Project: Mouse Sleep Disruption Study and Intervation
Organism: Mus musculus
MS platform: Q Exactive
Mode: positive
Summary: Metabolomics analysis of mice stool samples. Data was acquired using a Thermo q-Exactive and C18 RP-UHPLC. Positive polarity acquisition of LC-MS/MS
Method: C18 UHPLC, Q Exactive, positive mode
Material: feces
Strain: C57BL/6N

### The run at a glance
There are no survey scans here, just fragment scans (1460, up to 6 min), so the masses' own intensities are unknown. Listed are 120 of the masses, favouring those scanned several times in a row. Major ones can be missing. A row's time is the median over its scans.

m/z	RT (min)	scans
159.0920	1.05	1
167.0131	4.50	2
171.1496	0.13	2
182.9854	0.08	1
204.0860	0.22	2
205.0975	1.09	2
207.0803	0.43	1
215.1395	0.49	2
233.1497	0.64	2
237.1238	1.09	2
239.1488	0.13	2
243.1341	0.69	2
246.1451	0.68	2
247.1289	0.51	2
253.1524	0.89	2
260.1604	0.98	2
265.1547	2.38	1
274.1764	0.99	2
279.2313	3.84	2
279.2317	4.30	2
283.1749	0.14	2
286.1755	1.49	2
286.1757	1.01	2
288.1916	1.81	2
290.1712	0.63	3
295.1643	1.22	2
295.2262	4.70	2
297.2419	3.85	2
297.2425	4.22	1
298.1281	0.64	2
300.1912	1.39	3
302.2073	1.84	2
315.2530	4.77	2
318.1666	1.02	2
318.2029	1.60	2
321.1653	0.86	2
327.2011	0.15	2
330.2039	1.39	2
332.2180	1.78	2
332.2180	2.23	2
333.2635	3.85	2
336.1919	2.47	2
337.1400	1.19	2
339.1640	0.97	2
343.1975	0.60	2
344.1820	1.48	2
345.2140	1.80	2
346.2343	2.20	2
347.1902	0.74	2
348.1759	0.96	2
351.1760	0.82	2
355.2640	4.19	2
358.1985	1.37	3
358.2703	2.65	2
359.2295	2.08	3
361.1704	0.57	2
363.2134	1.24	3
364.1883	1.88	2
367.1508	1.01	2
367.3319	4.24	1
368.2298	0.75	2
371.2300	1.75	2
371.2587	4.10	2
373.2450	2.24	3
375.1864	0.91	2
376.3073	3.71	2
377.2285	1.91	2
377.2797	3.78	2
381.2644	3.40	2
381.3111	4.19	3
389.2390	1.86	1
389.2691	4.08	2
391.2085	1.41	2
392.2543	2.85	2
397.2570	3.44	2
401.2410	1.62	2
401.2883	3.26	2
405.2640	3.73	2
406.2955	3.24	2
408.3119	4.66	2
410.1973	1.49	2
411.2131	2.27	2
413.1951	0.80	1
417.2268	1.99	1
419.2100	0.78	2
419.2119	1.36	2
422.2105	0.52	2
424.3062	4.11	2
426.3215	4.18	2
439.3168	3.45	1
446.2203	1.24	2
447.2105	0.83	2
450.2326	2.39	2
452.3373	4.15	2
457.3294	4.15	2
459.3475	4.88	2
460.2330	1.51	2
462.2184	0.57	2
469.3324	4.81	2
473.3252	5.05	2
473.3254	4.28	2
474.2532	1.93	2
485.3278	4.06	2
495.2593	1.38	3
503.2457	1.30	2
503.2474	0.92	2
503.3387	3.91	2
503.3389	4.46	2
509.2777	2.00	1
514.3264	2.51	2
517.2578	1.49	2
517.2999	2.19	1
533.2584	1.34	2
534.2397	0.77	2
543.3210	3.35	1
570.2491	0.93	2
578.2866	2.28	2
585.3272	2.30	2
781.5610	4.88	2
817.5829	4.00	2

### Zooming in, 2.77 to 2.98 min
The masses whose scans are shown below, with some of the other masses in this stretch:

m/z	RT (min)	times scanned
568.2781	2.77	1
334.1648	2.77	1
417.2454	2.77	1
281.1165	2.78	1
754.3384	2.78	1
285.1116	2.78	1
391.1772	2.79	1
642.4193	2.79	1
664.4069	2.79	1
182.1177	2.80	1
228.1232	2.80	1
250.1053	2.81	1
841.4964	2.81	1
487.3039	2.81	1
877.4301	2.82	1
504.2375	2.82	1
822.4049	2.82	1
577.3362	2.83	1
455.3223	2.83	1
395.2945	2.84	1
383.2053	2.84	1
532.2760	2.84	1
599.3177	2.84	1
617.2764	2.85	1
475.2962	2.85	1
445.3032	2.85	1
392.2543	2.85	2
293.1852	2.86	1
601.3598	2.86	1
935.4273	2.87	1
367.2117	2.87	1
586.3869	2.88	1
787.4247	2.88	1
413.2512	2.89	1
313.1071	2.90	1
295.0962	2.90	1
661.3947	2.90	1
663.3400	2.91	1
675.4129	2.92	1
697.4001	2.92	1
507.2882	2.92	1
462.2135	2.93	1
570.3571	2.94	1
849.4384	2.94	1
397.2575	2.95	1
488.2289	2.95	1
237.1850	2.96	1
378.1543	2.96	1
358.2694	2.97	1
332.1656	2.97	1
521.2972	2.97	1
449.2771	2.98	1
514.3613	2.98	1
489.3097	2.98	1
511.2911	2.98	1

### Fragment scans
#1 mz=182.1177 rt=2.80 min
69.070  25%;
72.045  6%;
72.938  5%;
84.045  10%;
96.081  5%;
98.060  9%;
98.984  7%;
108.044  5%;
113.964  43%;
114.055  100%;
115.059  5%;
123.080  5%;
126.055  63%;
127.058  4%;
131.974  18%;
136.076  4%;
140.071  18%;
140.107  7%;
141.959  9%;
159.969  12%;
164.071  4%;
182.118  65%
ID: Likely formula C10H15NO2 ([M+H]+, ion C10H16NO2+).
Peaks:
  69.070 C5H9+
  72.045 C3H6NO+
  84.045 C4H6NO+ loss of C6H10O
  96.081 C6H10N+ loss of C4H6O2
  98.060 C5H8NO+ loss of C5H8O
  108.044 C6H6NO+ loss of C4H10O
  114.055 C5H8NO2+ loss of C5H8
  123.080 C8H11O+ loss of C2H5NO
  126.055 C6H8NO2+ loss of C4H8
  136.076 C8H10NO+ loss of C2H6O
  140.071 C7H10NO2+ loss of C3H6
  140.107 C8H14NO+ loss of C2H2O
  182.118 C10H16NO2+ precursor

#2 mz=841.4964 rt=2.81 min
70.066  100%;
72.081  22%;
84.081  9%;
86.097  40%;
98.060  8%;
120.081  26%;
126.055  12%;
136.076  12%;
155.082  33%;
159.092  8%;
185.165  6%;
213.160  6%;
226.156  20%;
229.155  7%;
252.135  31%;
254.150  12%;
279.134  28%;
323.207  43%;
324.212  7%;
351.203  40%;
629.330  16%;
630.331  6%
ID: Low-mass fragments fit 159.092 C10H11N2+, 86.097 C5H12N+, 84.081 C5H10N+, 72.081 C4H10N+, 70.066 C4H8N+.

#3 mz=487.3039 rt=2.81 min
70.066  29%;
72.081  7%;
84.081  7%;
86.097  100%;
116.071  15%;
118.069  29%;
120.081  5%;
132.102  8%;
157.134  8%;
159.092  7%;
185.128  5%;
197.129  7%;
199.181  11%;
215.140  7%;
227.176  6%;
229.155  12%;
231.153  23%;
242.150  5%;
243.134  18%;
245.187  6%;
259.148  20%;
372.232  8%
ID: Low-mass fragments fit 159.092 C10H11N2+, 157.134 C8H17N2O+, 116.071 C5H10NO2+, 86.097 C5H12N+, 84.081 C5H10N+, 72.081 C4H10N+, 70.066 C4H8N+.

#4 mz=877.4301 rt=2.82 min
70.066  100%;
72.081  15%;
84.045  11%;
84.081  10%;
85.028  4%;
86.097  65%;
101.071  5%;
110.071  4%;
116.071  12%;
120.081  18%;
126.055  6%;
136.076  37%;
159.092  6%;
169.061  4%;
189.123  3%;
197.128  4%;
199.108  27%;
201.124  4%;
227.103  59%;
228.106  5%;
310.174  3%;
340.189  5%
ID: Tentative composition C40H61N8O14+.
Peaks:
  70.066 C4H8N+
  72.081 C4H10N+
  84.045 C4H6NO+
  84.081 C5H10N+
  85.028 C4H5O2+
  86.097 C5H12N+
  101.071 C4H9N2O+
  110.071 C5H8N3+
  116.071 C5H10NO2+
  126.055 C6H8NO2+
  136.076 C8H10NO+
  159.092 C10H11N2+
  197.128 C10H17N2O2+
  199.108 C9H15N2O3+
  227.103 C10H15N2O4+

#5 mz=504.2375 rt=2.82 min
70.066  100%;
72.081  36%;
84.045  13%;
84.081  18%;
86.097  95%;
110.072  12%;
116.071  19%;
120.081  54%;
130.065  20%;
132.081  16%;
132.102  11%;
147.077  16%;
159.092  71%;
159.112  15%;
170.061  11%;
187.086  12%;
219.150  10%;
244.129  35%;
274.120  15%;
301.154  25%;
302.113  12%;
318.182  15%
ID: Tentative composition C22H38N3O8S+. This spectrum alone may not be enough to confirm it.
Peaks:
  70.066 C4H8N+
  72.081 C4H10N+
  84.045 C4H6NO+
  84.081 C5H10N+
  86.097 C5H12N+
  110.072 C5H8N3+
  116.071 C5H10NO2+
  130.065 C9H8N+
  132.081 C9H10N+
  132.102 C6H14NO2+
  147.077 C5H11N2O3+
  159.092 C10H11N2+
  187.086 C11H11N2O+
  219.150 C13H19N2O+
  244.129 C10H18N3O4+
  302.113 C12H18N2O7+•
  318.182 C17H24N3O3+

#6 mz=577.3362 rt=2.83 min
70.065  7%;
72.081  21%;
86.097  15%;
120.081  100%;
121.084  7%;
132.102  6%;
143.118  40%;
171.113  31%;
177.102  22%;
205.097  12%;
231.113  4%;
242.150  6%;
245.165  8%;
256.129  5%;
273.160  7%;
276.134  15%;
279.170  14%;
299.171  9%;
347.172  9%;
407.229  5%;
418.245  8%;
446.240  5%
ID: Likely formula C28H44N6O7 ([M+H]+, ion C28H45N6O7+).
Peaks:
  70.065 C4H8N+
  72.081 C4H10N+
  86.097 C5H12N+
  132.102 C6H14NO2+
  143.118 C7H15N2O+
  171.113 C8H15N2O2+
  177.102 C10H13N2O+
  205.097 C11H13N2O2+
  242.150 C11H20N3O3+
  245.165 C15H21N2O+
  256.129 C11H18N3O4+
  273.160 C16H21N2O2+
  276.134 C14H18N3O3+
  279.170 C15H23N2O3+
  299.171 C13H23N4O4+
  347.172 C17H23N4O4+
  407.229 C20H31N4O5+
  418.245 C21H32N5O4+
  446.240 C22H32N5O5+

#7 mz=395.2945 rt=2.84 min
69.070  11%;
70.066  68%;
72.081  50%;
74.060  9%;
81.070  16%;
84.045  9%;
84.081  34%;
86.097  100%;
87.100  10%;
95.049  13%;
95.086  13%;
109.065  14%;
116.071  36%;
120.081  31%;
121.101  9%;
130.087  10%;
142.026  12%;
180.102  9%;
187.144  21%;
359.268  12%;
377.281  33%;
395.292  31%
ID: Low-mass fragments fit 130.087 C6H12NO2+, 121.101 C9H13+, 116.071 C5H10NO2+, 109.065 C7H9O+, 95.086 C7H11+, 86.097 C5H12N+, 84.081 C5H10N+, 84.045 C4H6NO+, 81.070 C6H9+, 74.060 C3H8NO+, 72.081 C4H10N+, 70.066 C4H8N+, 69.070 C5H9+.

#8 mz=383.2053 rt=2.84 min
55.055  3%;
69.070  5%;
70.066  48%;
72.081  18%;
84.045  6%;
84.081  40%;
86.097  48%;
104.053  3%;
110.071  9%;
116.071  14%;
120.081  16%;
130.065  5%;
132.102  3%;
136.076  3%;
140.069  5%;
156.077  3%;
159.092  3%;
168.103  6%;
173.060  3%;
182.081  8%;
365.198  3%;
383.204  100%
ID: Low-mass fragments fit 159.092 C10H11N2+, 132.102 C6H14NO2+, 130.065 C9H8N+, 116.071 C5H10NO2+, 86.097 C5H12N+, 84.081 C5H10N+, 84.045 C4H6NO+, 72.081 C4H10N+, 70.066 C4H8N+, 69.070 C5H9+, 55.055 C4H7+. Candidate ion formulas, none certain: C14H32N4O6P+ 0.24.

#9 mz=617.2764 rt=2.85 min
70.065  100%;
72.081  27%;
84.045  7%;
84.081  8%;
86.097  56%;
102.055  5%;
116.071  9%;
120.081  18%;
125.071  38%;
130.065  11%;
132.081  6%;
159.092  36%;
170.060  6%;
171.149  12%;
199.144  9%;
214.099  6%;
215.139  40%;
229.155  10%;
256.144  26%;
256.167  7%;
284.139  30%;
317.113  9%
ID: Likely formula C32H36N6O7 ([M+H]+, ion C32H37N6O7+). Class: Polypeptides.
Structure candidates for C32H36N6O7 [M+H]+, most likely first:
  O=C(O)CCC(NC(=O)C(Cc1c[nH]c2ccccc12)NC(=O)C(Cc1c[nH]c2ccccc12)NC(=O)C1CCCN1)C(=O)O (in silico) 0.12
  NC(Cc1c[nH]c2ccccc12)C(=O)N1CCCC1C(=O)NC(Cc1c[nH]c2ccccc12)C(=O)NC(CCC(=O)O)C(=O)O (in silico) 0.03
  none of these 0.85
Peaks:
  70.065 C4H8N+
  72.081 C4H10N+
  84.045 C4H6NO+
  84.081 C5H10N+
  86.097 C5H12N+
  102.055 C4H8NO2+
  116.071 C5H10NO2+
  125.071 C6H9N2O+
  130.065 C9H8N+
  132.081 C9H10N+
  159.092 C10H11N2+
  170.060 C11H8NO+
  171.149 C9H19N2O+
  199.144 C10H19N2O2+
  215.139 C10H19N2O3+
  229.155 C11H21N2O3+
  256.144 C15H18N3O+
  256.167 C12H22N3O3+
  284.139 C16H18N3O2+
  317.113 C16H17N2O5+

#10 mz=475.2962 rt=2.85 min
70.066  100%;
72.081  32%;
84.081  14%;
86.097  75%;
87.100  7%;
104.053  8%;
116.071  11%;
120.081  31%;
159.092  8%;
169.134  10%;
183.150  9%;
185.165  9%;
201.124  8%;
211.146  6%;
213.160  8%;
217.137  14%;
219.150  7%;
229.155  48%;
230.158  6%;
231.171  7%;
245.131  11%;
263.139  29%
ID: Low-mass fragments fit 159.092 C10H11N2+, 116.071 C5H10NO2+, 86.097 C5H12N+, 84.081 C5H10N+, 72.081 C4H10N+, 70.066 C4H8N+. Candidate ion formulas, none certain: C30H39N2O3+ 0.32.

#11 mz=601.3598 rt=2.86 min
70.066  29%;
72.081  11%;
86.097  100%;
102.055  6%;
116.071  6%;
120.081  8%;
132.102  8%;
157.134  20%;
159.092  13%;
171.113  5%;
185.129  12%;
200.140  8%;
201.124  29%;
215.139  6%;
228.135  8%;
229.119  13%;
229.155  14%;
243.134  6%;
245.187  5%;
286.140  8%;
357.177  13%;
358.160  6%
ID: Low-mass fragments fit 159.092 C10H11N2+, 157.134 C8H17N2O+, 116.071 C5H10NO2+, 102.055 C4H8NO2+, 86.097 C5H12N+, 72.081 C4H10N+, 70.066 C4H8N+.

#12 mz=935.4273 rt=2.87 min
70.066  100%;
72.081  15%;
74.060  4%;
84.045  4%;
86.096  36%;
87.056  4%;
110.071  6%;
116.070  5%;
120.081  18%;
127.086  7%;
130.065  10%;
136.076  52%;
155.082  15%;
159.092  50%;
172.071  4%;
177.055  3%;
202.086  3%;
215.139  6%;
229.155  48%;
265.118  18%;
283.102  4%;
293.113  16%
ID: Tentative composition C44H59N10O13+.
Peaks:
  70.066 C4H8N+
  72.081 C4H10N+
  86.096 C5H12N+
  87.056 C3H7N2O+
  110.071 C5H8N3+
  116.070 C5H10NO2+
  127.086 C6H11N2O+
  130.065 C9H8N+
  136.076 C8H10NO+
  155.082 C7H11N2O2+
  159.092 C10H11N2+
  215.139 C10H19N2O3+
  229.155 C11H21N2O3+
  293.113 C14H17N2O5+

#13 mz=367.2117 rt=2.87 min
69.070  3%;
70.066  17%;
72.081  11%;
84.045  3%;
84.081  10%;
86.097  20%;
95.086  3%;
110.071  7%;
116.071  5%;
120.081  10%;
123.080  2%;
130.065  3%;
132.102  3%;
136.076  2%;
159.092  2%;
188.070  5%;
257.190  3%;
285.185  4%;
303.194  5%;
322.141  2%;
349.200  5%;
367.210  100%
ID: Losses from the precursor: H2O to 349.200. Low-mass fragments fit 159.092 C10H11N2+, 130.065 C9H8N+, 116.071 C5H10NO2+, 110.071 C5H8N3+, 95.086 C7H11+, 86.097 C5H12N+, 84.081 C5H10N+, 84.045 C4H6NO+, 72.081 C4H10N+, 70.066 C4H8N+, 69.070 C5H9+.

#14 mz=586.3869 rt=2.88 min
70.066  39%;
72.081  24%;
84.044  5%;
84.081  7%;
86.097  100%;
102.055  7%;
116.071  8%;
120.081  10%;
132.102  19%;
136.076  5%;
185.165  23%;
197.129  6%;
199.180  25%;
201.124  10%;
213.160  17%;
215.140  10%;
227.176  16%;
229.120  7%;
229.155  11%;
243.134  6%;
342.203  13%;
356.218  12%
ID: Low-mass fragments fit 116.071 C5H10NO2+, 102.055 C4H8NO2+, 86.097 C5H12N+, 84.081 C5H10N+, 84.044 C4H6NO+, 72.081 C4H10N+, 70.066 C4H8N+.

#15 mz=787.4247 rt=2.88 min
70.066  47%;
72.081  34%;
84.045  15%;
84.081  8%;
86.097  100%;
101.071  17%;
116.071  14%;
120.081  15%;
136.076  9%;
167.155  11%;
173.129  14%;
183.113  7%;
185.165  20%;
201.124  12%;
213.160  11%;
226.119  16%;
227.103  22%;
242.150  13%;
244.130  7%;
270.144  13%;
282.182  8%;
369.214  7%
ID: Low-mass fragments fit 167.155 C10H19N2+, 116.071 C5H10NO2+, 101.071 C4H9N2O+, 86.097 C5H12N+, 84.081 C5H10N+, 84.045 C4H6NO+, 72.081 C4H10N+, 70.066 C4H8N+.

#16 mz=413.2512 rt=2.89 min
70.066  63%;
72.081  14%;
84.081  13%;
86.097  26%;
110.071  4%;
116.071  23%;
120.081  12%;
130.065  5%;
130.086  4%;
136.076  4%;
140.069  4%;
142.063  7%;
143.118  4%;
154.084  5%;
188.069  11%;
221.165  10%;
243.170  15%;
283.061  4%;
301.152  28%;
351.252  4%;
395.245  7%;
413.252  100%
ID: Low-mass fragments fit 143.118 C7H15N2O+, 136.076 C8H10NO+, 130.065 C9H8N+, 116.071 C5H10NO2+, 110.071 C5H8N3+, 86.097 C5H12N+, 84.081 C5H10N+, 72.081 C4H10N+, 70.066 C4H8N+.

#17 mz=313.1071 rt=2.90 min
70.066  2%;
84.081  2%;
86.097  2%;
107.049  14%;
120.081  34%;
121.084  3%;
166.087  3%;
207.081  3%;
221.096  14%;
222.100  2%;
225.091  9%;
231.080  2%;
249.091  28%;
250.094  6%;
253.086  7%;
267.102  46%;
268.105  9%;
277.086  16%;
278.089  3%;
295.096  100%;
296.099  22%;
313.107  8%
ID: Losses from the precursor: H2O to 295.096, 2 H2O to 277.086, CH2O2 to 267.102, CH2O2 + H2O to 249.091.

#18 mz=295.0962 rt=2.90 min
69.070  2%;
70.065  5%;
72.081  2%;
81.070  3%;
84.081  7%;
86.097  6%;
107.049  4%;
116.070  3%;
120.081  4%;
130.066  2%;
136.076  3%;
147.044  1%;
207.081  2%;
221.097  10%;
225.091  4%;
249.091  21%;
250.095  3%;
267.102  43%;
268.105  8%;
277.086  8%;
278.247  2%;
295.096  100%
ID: Losses from the precursor: H2O to 277.086, CO to 267.102, CH2O2 to 249.091, C2H2O3 to 221.097. Candidate ion formulas, none certain: C10H19N2O6S+ 0.62. Top candidate: [M+H]+ of C10H18N2O6S. If C10H19N2O6S+: assigned product ions: 277.086 C10H17N2O5S+, 267.102 C9H19N2O5S+, 249.091 C9H17N2O4S+, 225.091 C7H17N2O4S+, 221.097 C8H17N2O3S+, 136.076 C8H10NO+, 116.070 C5H10NO2+, 107.049 C7H7O+, 86.097 C5H12N+, 84.081 C5H10N+, 81.070 C6H9+, 70.065 C4H8N+.

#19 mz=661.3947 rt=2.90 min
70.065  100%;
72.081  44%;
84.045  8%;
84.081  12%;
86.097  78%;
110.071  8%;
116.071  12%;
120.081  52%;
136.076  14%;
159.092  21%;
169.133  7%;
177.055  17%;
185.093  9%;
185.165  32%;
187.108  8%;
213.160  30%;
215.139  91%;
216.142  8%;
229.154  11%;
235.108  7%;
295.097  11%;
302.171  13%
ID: Low-mass fragments fit 159.092 C10H11N2+, 116.071 C5H10NO2+, 110.071 C5H8N3+, 86.097 C5H12N+, 84.081 C5H10N+, 84.045 C4H6NO+, 72.081 C4H10N+, 70.065 C4H8N+.

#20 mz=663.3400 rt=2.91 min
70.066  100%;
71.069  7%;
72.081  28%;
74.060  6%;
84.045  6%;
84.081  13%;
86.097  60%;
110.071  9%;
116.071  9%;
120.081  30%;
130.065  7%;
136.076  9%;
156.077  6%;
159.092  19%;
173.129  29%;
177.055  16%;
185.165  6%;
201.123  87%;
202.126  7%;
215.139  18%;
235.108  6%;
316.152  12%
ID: Low-mass fragments fit 159.092 C10H11N2+, 130.065 C9H8N+, 116.071 C5H10NO2+, 86.097 C5H12N+, 84.081 C5H10N+, 84.045 C4H6NO+, 74.060 C3H8NO+, 72.081 C4H10N+, 70.066 C4H8N+.

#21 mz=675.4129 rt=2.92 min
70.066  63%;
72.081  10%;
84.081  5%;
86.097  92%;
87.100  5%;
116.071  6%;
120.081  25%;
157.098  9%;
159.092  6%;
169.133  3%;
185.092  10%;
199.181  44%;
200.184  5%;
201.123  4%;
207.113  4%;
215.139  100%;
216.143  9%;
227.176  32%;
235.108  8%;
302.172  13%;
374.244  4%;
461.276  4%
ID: Low-mass fragments fit 159.092 C10H11N2+, 116.071 C5H10NO2+, 86.097 C5H12N+, 72.081 C4H10N+, 70.066 C4H8N+.

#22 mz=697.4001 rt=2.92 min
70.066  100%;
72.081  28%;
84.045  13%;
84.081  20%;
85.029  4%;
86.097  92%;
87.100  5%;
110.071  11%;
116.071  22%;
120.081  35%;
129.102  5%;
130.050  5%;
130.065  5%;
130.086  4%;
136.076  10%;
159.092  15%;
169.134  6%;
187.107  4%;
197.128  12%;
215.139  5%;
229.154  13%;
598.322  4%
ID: Low-mass fragments fit 159.092 C10H11N2+, 130.065 C9H8N+, 116.071 C5H10NO2+, 86.097 C5H12N+, 84.081 C5H10N+, 84.045 C4H6NO+, 72.081 C4H10N+, 70.066 C4H8N+.

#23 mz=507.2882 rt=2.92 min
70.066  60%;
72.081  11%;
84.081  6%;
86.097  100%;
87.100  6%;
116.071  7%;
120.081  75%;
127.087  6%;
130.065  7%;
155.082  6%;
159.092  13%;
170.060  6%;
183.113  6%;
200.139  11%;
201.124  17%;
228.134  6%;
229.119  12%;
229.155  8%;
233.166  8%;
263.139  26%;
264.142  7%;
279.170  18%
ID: Low-mass fragments fit 159.092 C10H11N2+, 130.065 C9H8N+, 116.071 C5H10NO2+, 86.097 C5H12N+, 84.081 C5H10N+, 72.081 C4H10N+, 70.066 C4H8N+. Candidate ion formulas, none certain: C27H43N2O5S+ 0.31.

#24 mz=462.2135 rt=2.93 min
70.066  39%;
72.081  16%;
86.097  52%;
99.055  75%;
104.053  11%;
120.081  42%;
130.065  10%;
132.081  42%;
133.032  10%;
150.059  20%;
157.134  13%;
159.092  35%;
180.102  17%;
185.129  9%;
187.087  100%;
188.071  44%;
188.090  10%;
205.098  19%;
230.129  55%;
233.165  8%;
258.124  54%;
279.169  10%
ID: Likely CC(N)C(=O)NC(Cc1c[nH]c2ccccc12)C(=O)NC(Cc1c[nH]c2ccccc12)C(=O)O or a close isomer (C25H27N5O4, [M+H]+). Class: Polypeptides.
Peaks:
  70.066 C4H8N+
  72.081 C4H10N+
  86.097 C5H12N+
  99.055 C4H7N2O+
  130.065 C9H8N+
  132.081 C9H10N+
  157.134 C8H17N2O+
  159.092 C10H11N2+
  180.102 C10H14NO2+
  185.129 C9H17N2O2+
  187.087 C11H11N2O+
  188.071 C11H10NO2+
  205.098 C11H13N2O2+
  230.129 C13H16N3O+
  233.165 C14H21N2O+
  258.124 C14H16N3O2+

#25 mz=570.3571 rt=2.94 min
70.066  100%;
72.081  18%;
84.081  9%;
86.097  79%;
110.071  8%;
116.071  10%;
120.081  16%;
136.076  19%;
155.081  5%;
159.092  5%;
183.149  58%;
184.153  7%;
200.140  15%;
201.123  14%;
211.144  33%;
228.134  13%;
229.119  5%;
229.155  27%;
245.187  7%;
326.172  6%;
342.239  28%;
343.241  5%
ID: Low-mass fragments fit 159.092 C10H11N2+, 116.071 C5H10NO2+, 86.097 C5H12N+, 84.081 C5H10N+, 72.081 C4H10N+, 70.066 C4H8N+. Candidate ion formulas, none certain: C29H52N3O6S+ 0.08.

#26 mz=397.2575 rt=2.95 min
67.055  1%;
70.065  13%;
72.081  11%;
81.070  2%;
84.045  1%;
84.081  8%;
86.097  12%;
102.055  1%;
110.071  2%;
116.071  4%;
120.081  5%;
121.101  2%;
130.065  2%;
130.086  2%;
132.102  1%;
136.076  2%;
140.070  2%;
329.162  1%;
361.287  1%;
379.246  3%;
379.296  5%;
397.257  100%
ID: Losses from the precursor: H2O to 379.246. Low-mass fragments fit 136.076 C8H10NO+, 132.102 C6H14NO2+, 130.086 C6H12NO2+, 130.065 C9H8N+, 121.101 C9H13+, 116.071 C5H10NO2+, 102.055 C4H8NO2+, 86.097 C5H12N+, 84.081 C5H10N+, 84.045 C4H6NO+, 81.070 C6H9+, 72.081 C4H10N+, 70.065 C4H8N+, 67.055 C5H7+.

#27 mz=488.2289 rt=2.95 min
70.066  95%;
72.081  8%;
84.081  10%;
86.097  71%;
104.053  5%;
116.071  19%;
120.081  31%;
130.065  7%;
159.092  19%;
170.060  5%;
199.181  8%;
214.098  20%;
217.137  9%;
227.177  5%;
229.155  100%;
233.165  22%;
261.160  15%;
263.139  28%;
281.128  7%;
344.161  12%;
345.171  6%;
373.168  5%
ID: Likely NC(Cc1c[nH]c2ccccc12)C(=O)NC(Cc1c[nH]c2ccccc12)C(=O)N1CCCC1C(=O)O or a close isomer (C27H29N5O4, [M+H]+).
Peaks:
  70.066 C4H8N+
  72.081 C4H10N+
  84.081 C5H10N+
  86.097 C5H12N+
  116.071 C5H10NO2+
  130.065 C9H8N+
  159.092 C10H11N2+
  170.060 C11H8NO+
  214.098 C12H12N3O+
  229.155 C11H21N2O3+
  233.165 C14H21N2O+
  261.160 C15H21N2O2+
  263.139 C14H19N2O3+
  281.128 C17H17N2O2+
  344.161 C18H22N3O4+
  345.171 C21H21N4O+

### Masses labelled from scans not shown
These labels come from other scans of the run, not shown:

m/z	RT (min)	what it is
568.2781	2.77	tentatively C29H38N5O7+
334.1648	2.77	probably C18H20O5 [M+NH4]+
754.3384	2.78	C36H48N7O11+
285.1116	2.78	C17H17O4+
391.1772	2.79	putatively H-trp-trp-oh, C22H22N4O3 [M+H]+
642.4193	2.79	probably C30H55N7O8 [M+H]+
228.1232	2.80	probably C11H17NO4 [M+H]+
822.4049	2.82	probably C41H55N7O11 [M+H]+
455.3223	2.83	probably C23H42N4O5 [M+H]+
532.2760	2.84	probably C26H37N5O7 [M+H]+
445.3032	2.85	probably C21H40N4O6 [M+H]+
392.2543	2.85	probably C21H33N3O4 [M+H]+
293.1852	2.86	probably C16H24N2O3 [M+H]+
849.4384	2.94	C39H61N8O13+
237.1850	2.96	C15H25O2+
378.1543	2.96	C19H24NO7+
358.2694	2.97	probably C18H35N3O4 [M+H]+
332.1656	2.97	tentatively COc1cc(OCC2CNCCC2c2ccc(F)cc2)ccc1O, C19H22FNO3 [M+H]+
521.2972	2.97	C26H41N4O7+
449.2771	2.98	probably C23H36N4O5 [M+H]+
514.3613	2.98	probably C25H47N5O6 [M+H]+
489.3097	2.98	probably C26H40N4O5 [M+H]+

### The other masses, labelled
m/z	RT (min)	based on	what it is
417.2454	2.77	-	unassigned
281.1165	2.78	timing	probably [M+H-2H2O]+ of the molecule that gives 334.1648 (C18H20O5)
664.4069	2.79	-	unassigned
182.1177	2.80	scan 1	probably C10H15NO2 [M+H]+
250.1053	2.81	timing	probably [M+Na]+ of the molecule that gives 228.1232 (C11H17NO4)
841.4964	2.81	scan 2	unassigned
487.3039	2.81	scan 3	unassigned
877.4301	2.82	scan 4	tentatively C40H61N8O14+
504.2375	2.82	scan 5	tentatively C22H38N3O8S+
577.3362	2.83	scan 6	probably C28H44N6O7 [M+H]+
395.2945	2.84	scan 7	unassigned
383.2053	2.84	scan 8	unassigned
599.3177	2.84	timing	probably [M+Na]+ of the molecule that gives 577.3362 (C28H44N6O7)
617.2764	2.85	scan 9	probably C32H36N6O7 [M+H]+
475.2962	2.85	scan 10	unassigned
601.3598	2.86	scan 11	unassigned
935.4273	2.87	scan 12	tentatively C44H59N10O13+
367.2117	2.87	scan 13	unassigned
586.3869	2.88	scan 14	unassigned
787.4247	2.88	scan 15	unassigned
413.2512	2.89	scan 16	unassigned
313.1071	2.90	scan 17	unassigned
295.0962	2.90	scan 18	unassigned
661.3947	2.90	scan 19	unassigned
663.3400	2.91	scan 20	unassigned
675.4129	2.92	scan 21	unassigned
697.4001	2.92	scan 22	unassigned
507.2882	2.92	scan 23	unassigned
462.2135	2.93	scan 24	likely CC(N)C(=O)NC(Cc1c[nH]c2ccccc12)C(=O)NC(Cc1c[nH]c2ccccc12)C(=O)O or an isomer, C25H27N5O4 [M+H]+
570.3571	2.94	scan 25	unassigned
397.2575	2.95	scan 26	unassigned
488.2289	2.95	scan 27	likely NC(Cc1c[nH]c2ccccc12)C(=O)NC(Cc1c[nH]c2ccccc12)C(=O)N1CCCC1C(=O)O or an isomer, C27H29N5O4 [M+H]+
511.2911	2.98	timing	probably [M+Na]+ of the molecule that gives 489.3097 (C26H40N4O5)

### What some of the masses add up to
- At 2.77 min, 2 masses probably come from one molecule, C18H20O5: 334.1648 [M+NH4]+ and 281.1165 [M+H-2H2O]+.
- At 2.80 min, 2 masses probably come from one molecule, C11H17NO4: 228.1232 [M+H]+ and 250.1053 [M+Na]+.
- At 2.83 min, 2 masses probably come from one molecule, C28H44N6O7: 577.3362 [M+H]+ and 599.3177 [M+Na]+.
- At 2.98 min, 2 masses probably come from one molecule, C26H40N4O5: 489.3097 [M+H]+ and 511.2911 [M+Na]+.